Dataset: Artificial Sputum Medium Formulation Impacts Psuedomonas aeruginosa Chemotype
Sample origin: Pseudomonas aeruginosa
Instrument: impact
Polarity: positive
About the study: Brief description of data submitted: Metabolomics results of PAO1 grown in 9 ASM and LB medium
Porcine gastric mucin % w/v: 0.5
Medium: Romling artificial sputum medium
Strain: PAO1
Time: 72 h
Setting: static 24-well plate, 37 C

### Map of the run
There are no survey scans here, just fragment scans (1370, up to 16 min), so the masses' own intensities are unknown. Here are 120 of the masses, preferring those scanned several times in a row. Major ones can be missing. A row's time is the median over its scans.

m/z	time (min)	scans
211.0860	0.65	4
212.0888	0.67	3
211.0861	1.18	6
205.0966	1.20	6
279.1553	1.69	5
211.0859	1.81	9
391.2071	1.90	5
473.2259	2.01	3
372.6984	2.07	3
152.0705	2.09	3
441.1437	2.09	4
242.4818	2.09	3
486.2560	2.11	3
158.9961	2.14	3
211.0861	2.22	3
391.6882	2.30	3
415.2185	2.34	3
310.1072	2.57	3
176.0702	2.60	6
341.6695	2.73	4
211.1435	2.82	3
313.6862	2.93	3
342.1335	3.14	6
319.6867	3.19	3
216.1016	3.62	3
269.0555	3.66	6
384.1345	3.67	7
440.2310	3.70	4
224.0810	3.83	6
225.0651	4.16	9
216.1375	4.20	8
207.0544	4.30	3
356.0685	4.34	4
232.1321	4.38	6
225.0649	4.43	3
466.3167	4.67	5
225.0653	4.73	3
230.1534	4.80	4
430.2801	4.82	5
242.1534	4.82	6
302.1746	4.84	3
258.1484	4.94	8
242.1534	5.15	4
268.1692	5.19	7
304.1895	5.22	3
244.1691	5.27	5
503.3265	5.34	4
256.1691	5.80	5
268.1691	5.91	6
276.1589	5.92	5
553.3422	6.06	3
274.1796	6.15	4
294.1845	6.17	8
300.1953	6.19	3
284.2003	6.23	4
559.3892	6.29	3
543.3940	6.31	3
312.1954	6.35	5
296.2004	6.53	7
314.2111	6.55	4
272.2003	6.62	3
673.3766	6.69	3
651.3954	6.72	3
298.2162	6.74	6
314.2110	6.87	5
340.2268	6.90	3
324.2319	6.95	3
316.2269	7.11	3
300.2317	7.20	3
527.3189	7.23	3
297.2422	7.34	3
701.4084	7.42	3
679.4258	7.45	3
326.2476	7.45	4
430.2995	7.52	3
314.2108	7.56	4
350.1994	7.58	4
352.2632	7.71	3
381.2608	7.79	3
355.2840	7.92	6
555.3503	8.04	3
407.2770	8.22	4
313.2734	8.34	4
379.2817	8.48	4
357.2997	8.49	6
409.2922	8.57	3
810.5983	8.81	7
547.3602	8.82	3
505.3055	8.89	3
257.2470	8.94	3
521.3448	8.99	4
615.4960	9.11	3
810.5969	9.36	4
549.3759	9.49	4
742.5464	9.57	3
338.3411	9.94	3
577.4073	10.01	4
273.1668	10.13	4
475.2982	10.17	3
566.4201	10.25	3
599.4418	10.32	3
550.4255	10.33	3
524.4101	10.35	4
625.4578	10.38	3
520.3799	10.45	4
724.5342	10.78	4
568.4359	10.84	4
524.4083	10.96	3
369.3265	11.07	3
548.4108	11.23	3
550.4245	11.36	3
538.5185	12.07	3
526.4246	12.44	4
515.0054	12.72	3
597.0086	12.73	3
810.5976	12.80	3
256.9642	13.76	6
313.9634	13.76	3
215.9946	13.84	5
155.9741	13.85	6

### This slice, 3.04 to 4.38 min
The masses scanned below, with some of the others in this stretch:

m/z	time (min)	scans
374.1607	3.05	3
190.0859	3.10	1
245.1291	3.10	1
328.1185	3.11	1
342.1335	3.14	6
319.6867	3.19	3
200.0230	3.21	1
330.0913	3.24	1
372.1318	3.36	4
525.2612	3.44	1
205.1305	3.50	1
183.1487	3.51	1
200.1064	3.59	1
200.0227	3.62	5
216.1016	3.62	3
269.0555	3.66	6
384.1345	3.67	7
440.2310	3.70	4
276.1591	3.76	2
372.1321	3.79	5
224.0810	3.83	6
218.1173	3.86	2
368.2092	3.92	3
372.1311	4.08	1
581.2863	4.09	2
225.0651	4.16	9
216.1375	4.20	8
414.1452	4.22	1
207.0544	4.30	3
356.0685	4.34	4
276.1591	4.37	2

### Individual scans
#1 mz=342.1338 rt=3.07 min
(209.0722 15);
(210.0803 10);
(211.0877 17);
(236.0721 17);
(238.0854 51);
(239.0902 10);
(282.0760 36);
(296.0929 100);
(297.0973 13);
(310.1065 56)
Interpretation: Best ion formula, uncertain: C19H20NO5+. This scan alone may not settle the call.

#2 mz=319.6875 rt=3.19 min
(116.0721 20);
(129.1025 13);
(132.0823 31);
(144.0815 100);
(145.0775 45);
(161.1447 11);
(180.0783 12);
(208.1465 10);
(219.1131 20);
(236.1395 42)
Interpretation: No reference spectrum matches. Formula: undetermined.

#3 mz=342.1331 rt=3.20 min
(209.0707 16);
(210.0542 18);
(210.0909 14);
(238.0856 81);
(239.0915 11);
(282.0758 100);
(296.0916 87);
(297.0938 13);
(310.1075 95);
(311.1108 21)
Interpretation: The ion is C19H20NO5+. Estimated probability 0.98.
Assigned peaks:
  210.0542 C13H8NO2+ loss of C6H12O3
  210.0909 C14H12NO+ loss of C5H8O4
  238.0856 C15H12NO2+ loss of C4H8O3
  282.0758 C16H12NO4+ loss of C3H8O
  296.0916 C17H14NO4+ loss of C2H6O
  310.1075 C18H16NO4+ loss of CH4O

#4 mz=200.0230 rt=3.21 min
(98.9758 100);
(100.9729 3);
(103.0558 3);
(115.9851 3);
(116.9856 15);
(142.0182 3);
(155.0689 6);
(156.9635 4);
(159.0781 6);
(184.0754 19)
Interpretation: Likely calcium adduct ion: CaC6H10NO4+. Estimated probability 0.62.

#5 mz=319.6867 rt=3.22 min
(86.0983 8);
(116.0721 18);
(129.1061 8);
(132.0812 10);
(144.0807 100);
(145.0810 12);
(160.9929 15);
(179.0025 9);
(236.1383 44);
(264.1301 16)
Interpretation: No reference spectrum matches. Formula: undetermined.

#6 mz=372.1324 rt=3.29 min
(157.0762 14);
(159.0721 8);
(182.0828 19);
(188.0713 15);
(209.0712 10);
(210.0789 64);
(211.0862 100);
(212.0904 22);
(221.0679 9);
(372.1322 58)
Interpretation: Tentatively O=C(Nc1cccc(C(F)(F)F)c1)c1ccccc1NCc1ccncc1 (C20H16F3N3O, [M+H]+). This scan alone may not settle the call. Estimated probability 0.57.
Structure candidates for C20H16F3N3O [M+H]+, most likely first:
  O=C(Nc1cccc(C(F)(F)F)c1)c1ccccc1NCc1ccncc1 (0.57)
  none of these (0.43)
Assigned peaks:
  159.0721 C7H9F2N2+
  182.0828 C12H10N2+•
  209.0712 C13H9N2O+ loss of C7H8F3N
  210.0789 C13H10N2O+•
  211.0862 C13H11N2O+ loss of C7H6F3N
  372.1322 C20H17F3N3O+ (precursor)

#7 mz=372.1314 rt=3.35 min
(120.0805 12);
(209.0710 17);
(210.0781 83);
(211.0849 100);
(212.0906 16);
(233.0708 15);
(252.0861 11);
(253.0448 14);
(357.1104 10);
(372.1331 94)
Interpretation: Best ion formula, uncertain: C20H17F3N3O+. Estimated probability 0.66.
Assigned peaks:
  120.0805 C8H10N+
  209.0710 C13H9N2O+ loss of C7H8F3N
  210.0781 C13H10N2O+•
  233.0708 C15H9N2O+ loss of C5H8F3N
  252.0861 C13H11F3N2+•
  253.0448 C16H7F2O+ loss of C4H10FN3
  372.1331 C20H17F3N3O+ (precursor)

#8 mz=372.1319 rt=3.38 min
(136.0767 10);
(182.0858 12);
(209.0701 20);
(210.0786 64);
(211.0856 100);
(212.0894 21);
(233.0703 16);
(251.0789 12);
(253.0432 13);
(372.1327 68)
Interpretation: Tentatively O=C(Nc1cccc(C(F)(F)F)c1)c1ccccc1NCc1ccncc1 (C20H16F3N3O, [M+H]+). This scan alone may not settle the call. Estimated probability 0.62.
Structure candidates for C20H16F3N3O [M+H]+, most likely first:
  O=C(Nc1cccc(C(F)(F)F)c1)c1ccccc1NCc1ccncc1 (0.62)
  none of these (0.38)
Assigned peaks:
  209.0701 C13H9N2O+ loss of C7H8F3N
  210.0786 C13H10N2O+•
  211.0856 C13H11N2O+ loss of C7H6F3N
  233.0703 C15H9N2O+ loss of C5H8F3N
  251.0789 C13H10F3N2+ loss of C7H7NO
  372.1327 C20H17F3N3O+ (precursor)

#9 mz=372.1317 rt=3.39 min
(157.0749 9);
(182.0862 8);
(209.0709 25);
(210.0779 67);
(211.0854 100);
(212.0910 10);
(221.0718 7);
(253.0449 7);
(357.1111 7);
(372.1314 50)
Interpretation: Tentatively O=C(Nc1cccc(C(F)(F)F)c1)c1ccccc1NCc1ccncc1 (C20H16F3N3O, [M+H]+). This scan alone may not settle the call. Estimated probability 0.64.
Structure candidates for C20H16F3N3O [M+H]+, most likely first:
  O=C(Nc1cccc(C(F)(F)F)c1)c1ccccc1NCc1ccncc1 (0.64)
  none of these (0.36)
Assigned peaks:
  157.0749 C10H9N2+
  209.0709 C13H9N2O+ loss of C7H8F3N
  210.0779 C13H10N2O+•
  211.0854 C13H11N2O+ loss of C7H6F3N
  253.0449 C16H7F2O+ loss of C4H10FN3
  372.1314 C20H17F3N3O+ (precursor)

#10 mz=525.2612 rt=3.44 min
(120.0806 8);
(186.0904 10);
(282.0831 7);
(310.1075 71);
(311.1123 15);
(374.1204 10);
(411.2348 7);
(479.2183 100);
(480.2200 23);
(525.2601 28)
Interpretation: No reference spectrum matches. Formula candidates: C26H41N2O7S+, score 0.12. Mass differences fit C2H6O to 479.2183. Low-mass fragments fit 120.0806 C8H10N+.

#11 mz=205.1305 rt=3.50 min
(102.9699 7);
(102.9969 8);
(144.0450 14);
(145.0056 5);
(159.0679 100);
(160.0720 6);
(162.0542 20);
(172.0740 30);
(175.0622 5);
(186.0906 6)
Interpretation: The ion is C10H18N2NaO+. Another ion of the same compound would help confirm this. Much of the strong signal is not assigned to this ion.

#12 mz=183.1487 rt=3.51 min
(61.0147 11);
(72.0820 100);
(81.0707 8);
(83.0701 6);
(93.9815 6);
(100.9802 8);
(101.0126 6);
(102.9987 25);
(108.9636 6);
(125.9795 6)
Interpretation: The ion is C10H19N2O+. This scan alone may not settle the call.

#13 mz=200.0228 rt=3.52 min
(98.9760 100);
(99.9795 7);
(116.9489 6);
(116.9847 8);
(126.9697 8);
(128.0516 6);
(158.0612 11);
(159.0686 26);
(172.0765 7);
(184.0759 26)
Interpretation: Likely calcium adduct ion: CaC6H10NO4+. Estimated probability 0.62.

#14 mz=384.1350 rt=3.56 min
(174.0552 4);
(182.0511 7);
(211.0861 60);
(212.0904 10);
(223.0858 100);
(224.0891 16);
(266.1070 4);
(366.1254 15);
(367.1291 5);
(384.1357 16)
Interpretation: Best ion formula, uncertain: C23H18N3O3+. This scan alone may not settle the call. Estimated probability 0.69.
Assigned peaks:
  211.0861 C13H11N2O+ loss of C10H7NO2
  223.0858 C14H11N2O+ loss of C9H7NO2
  384.1357 C23H18N3O3+ (precursor)

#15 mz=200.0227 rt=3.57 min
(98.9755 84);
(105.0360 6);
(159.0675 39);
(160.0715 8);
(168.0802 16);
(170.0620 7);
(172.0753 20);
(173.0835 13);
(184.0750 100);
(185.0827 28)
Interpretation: Likely calcium adduct ion: CaC6H10NO4+. Estimated probability 0.62.

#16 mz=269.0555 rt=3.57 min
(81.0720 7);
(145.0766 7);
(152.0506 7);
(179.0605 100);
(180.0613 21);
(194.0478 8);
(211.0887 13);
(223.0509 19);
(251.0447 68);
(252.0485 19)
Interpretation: Likely Phenazine-1,6-dicarboxylic acid, O=C(O)c1cccc2nc3c(C(=O)O)cccc3nc12 (C14H8N2O4, [M+H]+). Estimated probability 0.74. Likely class: Diazanaphthalenes.
Structure candidates for C14H8N2O4 [M+H]+, most likely first:
  Phenazine-1,6-dicarboxylic acid, O=C(O)c1cccc2nc3c(C(=O)O)cccc3nc12 (0.74)
  none of these (0.26)
Assigned peaks:
  179.0605 C12H7N2+ loss of C2H2O4
  223.0509 C13H7N2O2+ loss of CH2O2

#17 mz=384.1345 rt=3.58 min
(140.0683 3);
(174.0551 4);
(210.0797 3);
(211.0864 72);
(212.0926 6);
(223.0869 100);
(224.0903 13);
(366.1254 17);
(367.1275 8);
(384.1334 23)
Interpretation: Best ion formula, uncertain: C23H18N3O3+. This scan alone may not settle the call. Estimated probability 0.72.
Assigned peaks:
  174.0551 C10H8NO2+
  211.0864 C13H11N2O+ loss of C10H7NO2
  223.0869 C14H11N2O+ loss of C9H7NO2
  384.1334 C23H18N3O3+ (precursor)

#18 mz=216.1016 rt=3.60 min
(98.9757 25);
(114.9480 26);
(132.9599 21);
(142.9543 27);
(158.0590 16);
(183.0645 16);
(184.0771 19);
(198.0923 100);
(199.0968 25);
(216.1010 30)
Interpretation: Best ion formula, uncertain: C13H14NO2+. This scan alone may not settle the call.

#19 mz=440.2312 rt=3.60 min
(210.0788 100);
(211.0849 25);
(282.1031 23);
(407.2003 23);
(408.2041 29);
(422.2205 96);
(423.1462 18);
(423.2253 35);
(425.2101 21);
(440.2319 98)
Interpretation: Best ion formula, uncertain: C28H30N3O2+. Estimated probability 0.53.
Assigned peaks:
  210.0788 C13H10N2O+•
  407.2003 C27H25N3O+•
  422.2205 C28H28N3O+ loss of H2O
  425.2101 C27H27N3O2+•
  440.2319 C28H30N3O2+ (precursor)

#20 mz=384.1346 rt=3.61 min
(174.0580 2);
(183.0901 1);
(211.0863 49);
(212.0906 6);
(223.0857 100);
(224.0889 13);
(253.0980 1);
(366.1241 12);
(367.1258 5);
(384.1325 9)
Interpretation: Best ion formula, uncertain: C23H18N3O3+. This scan alone may not settle the call. Estimated probability 0.57.
Assigned peaks:
  211.0863 C13H11N2O+ loss of C10H7NO2
  223.0857 C14H11N2O+ loss of C9H7NO2
  366.1241 C23H16N3O2+ loss of H2O
  384.1325 C23H18N3O3+ (precursor)

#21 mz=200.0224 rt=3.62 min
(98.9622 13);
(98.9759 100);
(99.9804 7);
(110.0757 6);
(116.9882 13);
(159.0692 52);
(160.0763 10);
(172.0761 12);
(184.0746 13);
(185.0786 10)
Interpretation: Reads as inorganic or metal-containing ion. Estimated probability 0.80.

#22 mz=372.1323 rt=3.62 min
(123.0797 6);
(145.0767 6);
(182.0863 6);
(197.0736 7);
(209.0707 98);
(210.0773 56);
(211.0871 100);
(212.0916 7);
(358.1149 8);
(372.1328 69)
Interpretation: Tentatively O=C(Nc1cccc(C(F)(F)F)c1)c1ccccc1NCc1ccncc1 (C20H16F3N3O, [M+H]+). This scan alone may not settle the call. Estimated probability 0.57.
Structure candidates for C20H16F3N3O [M+H]+, most likely first:
  O=C(Nc1cccc(C(F)(F)F)c1)c1ccccc1NCc1ccncc1 (0.57)
  none of these (0.43)
Assigned peaks:
  123.0797 C8H11O+
  209.0707 C13H9N2O+ loss of C7H8F3N
  211.0871 C13H11N2O+ loss of C7H6F3N
  358.1149 C19H15F3N3O+ loss of CH2
  372.1328 C20H17F3N3O+ (precursor)

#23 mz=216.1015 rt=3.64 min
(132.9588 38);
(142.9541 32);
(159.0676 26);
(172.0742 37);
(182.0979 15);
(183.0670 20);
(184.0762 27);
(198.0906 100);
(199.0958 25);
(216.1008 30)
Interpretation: Ion C13H14NO2+, likely [M+H]+ of C13H13NO2; structure open.

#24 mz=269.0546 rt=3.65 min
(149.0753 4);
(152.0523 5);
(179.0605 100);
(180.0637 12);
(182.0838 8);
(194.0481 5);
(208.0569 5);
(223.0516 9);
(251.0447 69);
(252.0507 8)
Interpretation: [M+H]+ of C14H8N2O4; a weak lead is Phenazine-1,6-dicarboxylic acid, O=C(O)c1cccc2nc3c(C(=O)O)cccc3nc12 or something close to it. This scan alone may not settle the call. Estimated probability 0.58.
Structure candidates for C14H8N2O4 [M+H]+, most likely first:
  Phenazine-1,6-dicarboxylic acid, O=C(O)c1cccc2nc3c(C(=O)O)cccc3nc12 (0.20)
  phenazine-1,4-dicarboxylic acid, O=C(O)c1ccc(C(=O)O)c2nc3ccccc3nc12 (0.05)
  phenazine-1,8-dicarboxylic acid, O=C(O)c1ccc2nc3cccc(C(=O)O)c3nc2c1 (0.04)
  phenazine-1,9-dicarboxylic acid, O=C(O)c1cccc2nc3cccc(C(=O)O)c3nc12 (0.04)
  none of these (0.67)
Assigned peaks:
  179.0605 C12H7N2+ loss of C2H2O4

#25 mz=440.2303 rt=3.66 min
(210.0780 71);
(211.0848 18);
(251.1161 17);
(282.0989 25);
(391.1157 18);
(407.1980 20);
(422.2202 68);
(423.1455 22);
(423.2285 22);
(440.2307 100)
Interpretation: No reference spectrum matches. Formula: undetermined. Mass differences fit H2O to 422.2202.

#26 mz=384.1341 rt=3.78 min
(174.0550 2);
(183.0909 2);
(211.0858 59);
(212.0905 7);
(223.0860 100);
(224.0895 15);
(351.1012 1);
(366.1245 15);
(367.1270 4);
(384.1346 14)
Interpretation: Best ion formula, uncertain: C23H18N3O3+. This scan alone may not settle the call. Estimated probability 0.67.
Assigned peaks:
  211.0858 C13H11N2O+ loss of C10H7NO2
  223.0860 C14H11N2O+ loss of C9H7NO2
  366.1245 C23H16N3O2+ loss of H2O
  384.1346 C23H18N3O3+ (precursor)

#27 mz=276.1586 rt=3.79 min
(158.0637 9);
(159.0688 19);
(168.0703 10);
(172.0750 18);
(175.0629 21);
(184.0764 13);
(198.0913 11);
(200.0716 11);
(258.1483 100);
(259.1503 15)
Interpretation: The ion is C16H22NO3+. This scan alone may not settle the call. Estimated probability 0.96.
Assigned peaks:
  172.0750 C11H10NO+ loss of C5H12O2
  175.0629 C10H9NO2+•
  198.0913 C13H12NO+
  258.1483 C16H20NO2+ loss of H2O

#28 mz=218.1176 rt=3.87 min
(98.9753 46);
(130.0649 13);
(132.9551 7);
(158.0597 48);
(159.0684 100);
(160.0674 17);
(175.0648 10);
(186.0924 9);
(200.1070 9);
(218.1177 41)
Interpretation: Ion C13H16NO2+, likely [M+H]+ of C13H15NO2; structure open. Estimated probability 0.91. Likely class: Quinolines and derivatives. This scan alone may not settle the call.
Structure candidates for C13H15NO2 [M+H]+, most likely first:
  2-butyl-1-hydroxyquinolin-4-one, CCCCc1cc(=O)c2ccccc2n1O (0.13)
  CC(C)Cc1cc(=O)c2ccccc2n1O (in silico) (0.05)
  none of these (0.82)
Assigned peaks:
  130.0649 C9H8N+ loss of C4H8O2
  158.0597 C10H8NO+ loss of C3H8O
  159.0684 C10H9NO+•
  200.1070 C13H14NO+ loss of H2O
  218.1177 C13H16NO2+ (precursor)

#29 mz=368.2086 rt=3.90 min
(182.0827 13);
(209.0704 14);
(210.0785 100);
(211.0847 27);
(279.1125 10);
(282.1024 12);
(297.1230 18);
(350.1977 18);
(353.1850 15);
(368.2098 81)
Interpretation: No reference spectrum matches. Formula candidates: C19H31ClN3O2+, score 0.26. Mass differences fit H2O to 350.1977.

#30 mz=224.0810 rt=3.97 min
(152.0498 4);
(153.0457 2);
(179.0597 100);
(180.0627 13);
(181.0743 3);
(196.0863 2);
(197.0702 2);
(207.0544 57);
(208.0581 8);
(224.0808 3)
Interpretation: C13H9N3O, seen as [M+H]+. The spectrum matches phenazine-1-carboxamide, NC(=O)c1cccc2nc3ccccc3nc12 (MSI level 2).
Assigned peaks:
  152.0498 C11H6N+ loss of C2H4N2O
  179.0597 C12H7N2+ loss of CH3NO
  197.0702 C12H9N2O+ loss of HCN
  207.0544 C13H7N2O+ loss of NH3
  224.0808 C13H10N3O+ (precursor)

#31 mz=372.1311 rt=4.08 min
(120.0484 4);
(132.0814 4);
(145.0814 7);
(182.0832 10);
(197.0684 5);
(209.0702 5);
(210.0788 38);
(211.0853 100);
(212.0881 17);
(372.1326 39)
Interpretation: Tentatively O=C(Nc1cccc(C(F)(F)F)c1)c1ccccc1NCc1ccncc1 (C20H16F3N3O, [M+H]+). This scan alone may not settle the call. Estimated probability 0.62.
Structure candidates for C20H16F3N3O [M+H]+, most likely first:
  O=C(Nc1cccc(C(F)(F)F)c1)c1ccccc1NCc1ccncc1 (0.62)
  none of these (0.38)
Assigned peaks:
  145.0814 C8H11F2+
  209.0702 C13H9N2O+ loss of C7H8F3N
  210.0788 C13H10N2O+•
  211.0853 C13H11N2O+ loss of C7H6F3N
  372.1326 C20H17F3N3O+ (precursor)

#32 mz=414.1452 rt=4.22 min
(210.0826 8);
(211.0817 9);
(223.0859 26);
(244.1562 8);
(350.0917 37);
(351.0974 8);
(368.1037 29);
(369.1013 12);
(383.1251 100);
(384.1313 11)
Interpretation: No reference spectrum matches. Formula candidates: C21H21FN3O5+, score 0.18. Mass differences fit C2H6O to 368.1037.

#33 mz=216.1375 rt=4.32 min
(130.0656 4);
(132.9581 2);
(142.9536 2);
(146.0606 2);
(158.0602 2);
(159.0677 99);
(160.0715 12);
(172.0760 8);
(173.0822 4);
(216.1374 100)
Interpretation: Tentatively Pseudane V, CCCCCc1cc(=O)c2ccccc2[nH]1 (C14H17NO, [M+H]+). Estimated probability 0.55.
Structure candidates for C14H17NO [M+H]+, most likely first:
  Pseudane V, CCCCCc1cc(=O)c2ccccc2[nH]1 (0.55)
  2-isopentylquinoline-4-one, CC(C)CCc1cc(=O)c2ccccc2[nH]1 (0.10)
  none of these (0.35)
Assigned peaks:
  130.0656 C9H8N+ loss of C5H10O
  159.0677 C10H9NO+•
  172.0760 C11H10NO+ loss of C3H8
  216.1374 C14H18NO+ (precursor)

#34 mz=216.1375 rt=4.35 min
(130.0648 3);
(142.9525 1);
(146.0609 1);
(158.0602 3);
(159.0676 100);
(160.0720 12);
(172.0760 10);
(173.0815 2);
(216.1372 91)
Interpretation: Tentatively Pseudane V, CCCCCc1cc(=O)c2ccccc2[nH]1 (C14H17NO, [M+H]+). Estimated probability 0.55.
Structure candidates for C14H17NO [M+H]+, most likely first:
  Pseudane V, CCCCCc1cc(=O)c2ccccc2[nH]1 (0.55)
  2-isopentylquinoline-4-one, CC(C)CCc1cc(=O)c2ccccc2[nH]1 (0.10)
  none of these (0.35)
Assigned peaks:
  159.0676 C10H9NO+•
  172.0760 C11H10NO+ loss of C3H8
  216.1372 C14H18NO+ (precursor)

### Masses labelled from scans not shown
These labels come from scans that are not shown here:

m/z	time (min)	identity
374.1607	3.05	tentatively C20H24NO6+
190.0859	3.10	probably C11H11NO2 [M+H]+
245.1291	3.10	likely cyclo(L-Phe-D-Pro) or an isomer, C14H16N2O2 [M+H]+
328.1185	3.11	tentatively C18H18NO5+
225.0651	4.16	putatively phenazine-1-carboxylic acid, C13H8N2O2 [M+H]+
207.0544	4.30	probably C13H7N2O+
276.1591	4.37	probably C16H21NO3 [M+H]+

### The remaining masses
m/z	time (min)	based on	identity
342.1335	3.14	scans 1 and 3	tentatively C19H20NO5+
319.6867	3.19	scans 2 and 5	not assigned
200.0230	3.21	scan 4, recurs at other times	probably a calcium adduct ion (perhaps background, or a peak's tail)
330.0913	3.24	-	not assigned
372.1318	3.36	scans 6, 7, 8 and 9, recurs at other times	tentatively O=C(Nc1cccc(C(F)(F)F)c1)c1ccccc1NCc1ccncc1, C20H16F3N3O [M+H]+ (perhaps background, or a peak's tail)
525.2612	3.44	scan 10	not assigned
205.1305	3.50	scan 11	probably C10H18N2NaO+ (the spectrum may be mixed)
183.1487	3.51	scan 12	probably C10H19N2O+
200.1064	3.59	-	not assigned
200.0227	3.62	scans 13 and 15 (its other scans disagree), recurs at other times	probably a calcium adduct ion (perhaps background, or a peak's tail)
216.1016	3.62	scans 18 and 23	probably C13H13NO2 [M+H]+
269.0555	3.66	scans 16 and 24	likely Phenazine-1,6-dicarboxylic acid, C14H8N2O4 [M+H]+
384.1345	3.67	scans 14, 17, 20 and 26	tentatively C23H18N3O3+
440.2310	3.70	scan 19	tentatively C28H30N3O2+
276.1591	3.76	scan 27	probably C16H22NO3+
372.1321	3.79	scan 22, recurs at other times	tentatively O=C(Nc1cccc(C(F)(F)F)c1)c1ccccc1NCc1ccncc1, C20H16F3N3O [M+H]+ (perhaps background, or a peak's tail)
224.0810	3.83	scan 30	putatively phenazine-1-carboxamide, C13H9N3O [M+H]+
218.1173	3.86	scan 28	probably C13H15NO2 [M+H]+
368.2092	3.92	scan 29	not assigned
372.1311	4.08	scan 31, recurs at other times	tentatively O=C(Nc1cccc(C(F)(F)F)c1)c1ccccc1NCc1ccncc1, C20H16F3N3O [M+H]+ (perhaps background, or a peak's tail)
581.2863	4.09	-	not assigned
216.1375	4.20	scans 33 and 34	tentatively Pseudane V, C14H17NO [M+H]+
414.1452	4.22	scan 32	not assigned
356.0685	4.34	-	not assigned